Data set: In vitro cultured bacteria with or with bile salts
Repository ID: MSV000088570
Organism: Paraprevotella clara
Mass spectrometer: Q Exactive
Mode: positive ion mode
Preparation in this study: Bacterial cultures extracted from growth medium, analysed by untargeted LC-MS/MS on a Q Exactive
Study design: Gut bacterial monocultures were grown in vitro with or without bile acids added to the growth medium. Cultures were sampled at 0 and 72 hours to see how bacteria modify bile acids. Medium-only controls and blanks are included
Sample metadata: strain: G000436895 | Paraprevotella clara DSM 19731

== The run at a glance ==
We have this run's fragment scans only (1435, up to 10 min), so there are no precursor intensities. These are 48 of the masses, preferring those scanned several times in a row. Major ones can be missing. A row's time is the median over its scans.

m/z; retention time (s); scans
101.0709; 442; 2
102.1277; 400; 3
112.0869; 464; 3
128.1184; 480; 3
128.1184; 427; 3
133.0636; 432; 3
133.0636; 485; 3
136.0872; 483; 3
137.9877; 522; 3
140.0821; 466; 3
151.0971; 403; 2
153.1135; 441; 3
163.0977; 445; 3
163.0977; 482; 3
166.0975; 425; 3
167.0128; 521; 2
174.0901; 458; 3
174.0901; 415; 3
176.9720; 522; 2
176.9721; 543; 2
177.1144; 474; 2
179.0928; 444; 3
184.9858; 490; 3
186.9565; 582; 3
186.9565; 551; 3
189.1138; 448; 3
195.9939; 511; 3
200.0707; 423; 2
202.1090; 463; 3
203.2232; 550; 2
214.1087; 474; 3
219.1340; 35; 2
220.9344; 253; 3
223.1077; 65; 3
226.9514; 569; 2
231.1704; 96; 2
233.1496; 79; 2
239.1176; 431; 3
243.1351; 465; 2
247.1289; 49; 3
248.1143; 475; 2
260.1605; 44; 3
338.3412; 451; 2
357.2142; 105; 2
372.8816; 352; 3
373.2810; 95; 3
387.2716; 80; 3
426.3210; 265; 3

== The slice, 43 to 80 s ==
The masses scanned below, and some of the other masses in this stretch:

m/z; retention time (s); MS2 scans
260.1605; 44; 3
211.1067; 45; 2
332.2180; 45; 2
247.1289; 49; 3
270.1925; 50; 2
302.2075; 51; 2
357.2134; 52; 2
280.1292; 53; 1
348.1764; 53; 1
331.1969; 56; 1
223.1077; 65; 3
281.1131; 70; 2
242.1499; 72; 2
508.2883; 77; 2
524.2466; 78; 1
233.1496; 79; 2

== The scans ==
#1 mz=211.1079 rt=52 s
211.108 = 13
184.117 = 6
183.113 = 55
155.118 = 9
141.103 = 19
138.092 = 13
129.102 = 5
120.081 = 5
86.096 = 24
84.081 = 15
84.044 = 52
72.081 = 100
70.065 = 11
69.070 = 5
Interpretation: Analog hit: Pyroglutamylvaline | CC(C)C(NC(=O)C1CCC(=O)N1)C(=O)O | [M+H]+ | delta -18.0106 | -H2O. That gives C10H15N2O3+. The scaffold is a hypothesis.
Peak assignments:
- m/z 69.070 C5H9+ (loss of C5H6N2O3)
- m/z 70.065 C4H8N+ (loss of C6H7NO3)
- m/z 72.081 C4H10N+ (loss of C6H5NO3)
- m/z 84.044 C4H6NO+ (loss of C6H9NO2)
- m/z 86.096 C5H12N+ (loss of C5H3NO3)
- m/z 120.081 C8H10N+ (loss of C2H5NO3)
- m/z 138.092 C8H12NO+ (loss of C2H3NO2)
- m/z 155.118 C8H15N2O+ (loss of C2O2)
- m/z 183.113 C9H15N2O2+ (loss of CO)
- m/z 211.108 C10H15N2O3+ (precursor)

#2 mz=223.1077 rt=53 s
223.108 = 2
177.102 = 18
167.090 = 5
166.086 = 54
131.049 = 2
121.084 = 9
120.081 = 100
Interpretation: Level 2: Glycyl-L-phenylalanine | C11H14N2O3 | [M+H]+ | NCC(=O)NC(Cc1ccccc1)C(=O)O Regioisomers cannot be ruled out by MS2.
Peak assignments:
- m/z 120.081 C8H10N+ phenylalanine immonium
- m/z 131.049 C9H7O+ (loss of C2H8N2O2)
- m/z 166.086 C9H12NO2+ (loss of C2H3NO)
- m/z 177.102 C10H13N2O+ (loss of CH2O2)
- m/z 223.108 C11H15N2O3+ (precursor)

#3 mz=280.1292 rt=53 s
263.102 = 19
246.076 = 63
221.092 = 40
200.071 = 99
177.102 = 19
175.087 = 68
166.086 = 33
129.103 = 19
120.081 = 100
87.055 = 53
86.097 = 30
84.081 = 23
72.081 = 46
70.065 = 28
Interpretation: C13H17N3O4, seen as [M+H]+. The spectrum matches asparaginyl-phenylalanine, NC(=O)CC(N)C(=O)NC(Cc1ccccc1)C(=O)O (MSI level 2).
Peak assignments:
- m/z 70.065 C4H8N+
- m/z 72.081 C4H10N+
- m/z 84.081 C5H10N+ (loss of C8H8N2O4)
- m/z 86.097 C5H12N+ (loss of C8H6N2O4)
- m/z 87.055 C3H7N2O+ (loss of C10H11NO3)
- m/z 120.081 C8H10N+ phenylalanine immonium
- m/z 166.086 C9H12NO2+ (loss of C4H6N2O2)
- m/z 175.087 C10H11N2O+ (loss of C3H7NO3)
- m/z 177.102 C10H13N2O+ (loss of C3H5NO3)
- m/z 200.071 C12H10NO2+
- m/z 221.092 C11H13N2O3+ (loss of C2H5NO)
- m/z 263.102 C13H15N2O4+ (loss of NH3)

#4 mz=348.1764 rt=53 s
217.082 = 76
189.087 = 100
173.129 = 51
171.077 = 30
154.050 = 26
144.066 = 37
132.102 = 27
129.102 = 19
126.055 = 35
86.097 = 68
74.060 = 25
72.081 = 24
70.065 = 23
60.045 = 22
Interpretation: Ion C14H26N3O7+, likely [M+H]+ of C14H25N3O7; structure open.
Peak assignments:
- m/z 60.045 C2H6NO+
- m/z 70.065 C4H8N+
- m/z 72.081 C4H10N+
- m/z 74.060 C3H8NO+
- m/z 86.097 C5H12N+
- m/z 126.055 C6H8NO2+
- m/z 129.102 C6H13N2O+
- m/z 132.102 C6H14NO2+
- m/z 144.066 C6H10NO3+
- m/z 154.050 C7H8NO3+ (loss of C7H18N2O4)
- m/z 171.077 C7H11N2O3+ (loss of C7H15NO4)
- m/z 173.129 C8H17N2O2+ (loss of C6H9NO5)
- m/z 189.087 C7H13N2O4+ (loss of C7H13NO3)
- m/z 217.082 C8H13N2O5+ (loss of C6H13NO2)

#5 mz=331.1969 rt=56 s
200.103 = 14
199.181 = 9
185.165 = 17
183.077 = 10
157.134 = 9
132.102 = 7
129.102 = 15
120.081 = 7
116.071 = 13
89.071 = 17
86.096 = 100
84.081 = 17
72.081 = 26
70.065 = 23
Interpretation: Ion C14H27N4O5+, likely [M+H]+ of C14H26N4O5; structure open.
Peak assignments:
- m/z 70.065 C4H8N+
- m/z 72.081 C4H10N+
- m/z 84.081 C5H10N+
- m/z 86.096 C5H12N+
- m/z 89.071 C3H9N2O+
- m/z 116.071 C5H10NO2+
- m/z 120.081 C8H10N+
- m/z 129.102 C6H13N2O+
- m/z 132.102 C6H14NO2+ (loss of C8H13N3O3)
- m/z 157.134 C8H17N2O+ (loss of C6H10N2O4)
- m/z 183.077 C8H11N2O3+ (loss of C6H16N2O2)
- m/z 185.165 C10H21N2O+ (loss of C4H6N2O4)
- m/z 199.181 C11H23N2O+ (loss of C3H4N2O4)
- m/z 200.103 C8H14N3O3+ (loss of C6H13NO2)
Structure candidates for C14H26N4O5 [M+H]+, most likely first:
- Ala-Gln-Ile, CCC(C)C(NC(=O)C(CCC(N)=O)NC(=O)C(C)N)C(=O)O: 7%
- Ala-Gln-Leu, CC(C)CC(NC(=O)C(CCC(N)=O)NC(=O)C(C)N)C(=O)O: 5%
- other: 88%

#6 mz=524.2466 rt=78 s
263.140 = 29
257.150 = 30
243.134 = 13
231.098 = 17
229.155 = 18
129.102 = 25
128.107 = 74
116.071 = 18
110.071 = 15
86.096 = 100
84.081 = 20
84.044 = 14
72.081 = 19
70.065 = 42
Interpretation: Fragments with one fitting formula: 129.102 C6H13N2O+, 128.107 C7H14NO+, 116.071 C5H10NO2+, 110.071 C5H8N3+, 86.096 C5H12N+, 84.081 C5H10N+, 84.044 C4H6NO+, 72.081 C4H10N+, 70.065 C4H8N+. Often a marker: 110.071 (histidine immonium), 86.096 (leucine or isoleucine immonium), 84.081 (lysine or pipecolate immonium); isomers are possible.

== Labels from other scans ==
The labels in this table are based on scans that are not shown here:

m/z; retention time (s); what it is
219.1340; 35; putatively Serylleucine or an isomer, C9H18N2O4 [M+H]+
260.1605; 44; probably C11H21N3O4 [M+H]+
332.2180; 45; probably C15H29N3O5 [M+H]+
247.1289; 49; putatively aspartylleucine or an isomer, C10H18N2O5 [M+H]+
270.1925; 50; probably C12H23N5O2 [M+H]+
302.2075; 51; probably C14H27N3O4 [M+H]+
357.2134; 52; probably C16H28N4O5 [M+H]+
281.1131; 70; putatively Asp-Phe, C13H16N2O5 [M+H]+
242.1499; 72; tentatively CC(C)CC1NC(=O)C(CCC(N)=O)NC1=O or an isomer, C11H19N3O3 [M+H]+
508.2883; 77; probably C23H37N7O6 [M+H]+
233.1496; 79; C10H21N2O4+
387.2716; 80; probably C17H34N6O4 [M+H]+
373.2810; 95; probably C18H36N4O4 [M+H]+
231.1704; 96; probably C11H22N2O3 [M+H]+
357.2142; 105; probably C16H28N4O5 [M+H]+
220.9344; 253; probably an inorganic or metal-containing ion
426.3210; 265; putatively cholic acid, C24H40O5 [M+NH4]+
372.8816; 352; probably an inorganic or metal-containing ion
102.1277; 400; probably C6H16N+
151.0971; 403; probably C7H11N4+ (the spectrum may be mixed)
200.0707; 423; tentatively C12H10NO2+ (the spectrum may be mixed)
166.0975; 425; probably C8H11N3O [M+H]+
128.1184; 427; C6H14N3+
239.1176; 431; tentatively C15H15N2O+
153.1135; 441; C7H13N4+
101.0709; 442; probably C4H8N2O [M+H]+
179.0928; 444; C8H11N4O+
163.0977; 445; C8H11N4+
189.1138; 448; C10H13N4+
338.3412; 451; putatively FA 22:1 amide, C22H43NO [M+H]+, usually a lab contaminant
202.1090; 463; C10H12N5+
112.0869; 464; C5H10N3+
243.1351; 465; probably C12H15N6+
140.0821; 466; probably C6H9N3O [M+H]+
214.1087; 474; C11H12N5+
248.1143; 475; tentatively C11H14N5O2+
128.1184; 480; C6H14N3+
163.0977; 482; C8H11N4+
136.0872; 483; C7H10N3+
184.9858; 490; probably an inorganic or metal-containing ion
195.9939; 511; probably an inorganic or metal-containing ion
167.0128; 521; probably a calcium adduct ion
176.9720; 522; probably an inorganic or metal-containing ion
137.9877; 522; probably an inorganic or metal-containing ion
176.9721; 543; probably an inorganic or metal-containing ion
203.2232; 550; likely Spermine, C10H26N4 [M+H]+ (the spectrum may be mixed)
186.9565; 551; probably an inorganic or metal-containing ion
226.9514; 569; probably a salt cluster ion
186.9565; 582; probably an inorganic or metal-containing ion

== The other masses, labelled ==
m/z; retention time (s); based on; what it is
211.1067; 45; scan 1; C10H15N2O3+
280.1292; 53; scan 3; putatively asparaginyl-phenylalanine, C13H17N3O4 [M+H]+
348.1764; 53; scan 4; probably C14H25N3O7 [M+H]+
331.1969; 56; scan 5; probably C14H26N4O5 [M+H]+
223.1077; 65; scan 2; putatively Glycyl-L-phenylalanine, C11H14N2O3 [M+H]+
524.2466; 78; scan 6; unlabelled
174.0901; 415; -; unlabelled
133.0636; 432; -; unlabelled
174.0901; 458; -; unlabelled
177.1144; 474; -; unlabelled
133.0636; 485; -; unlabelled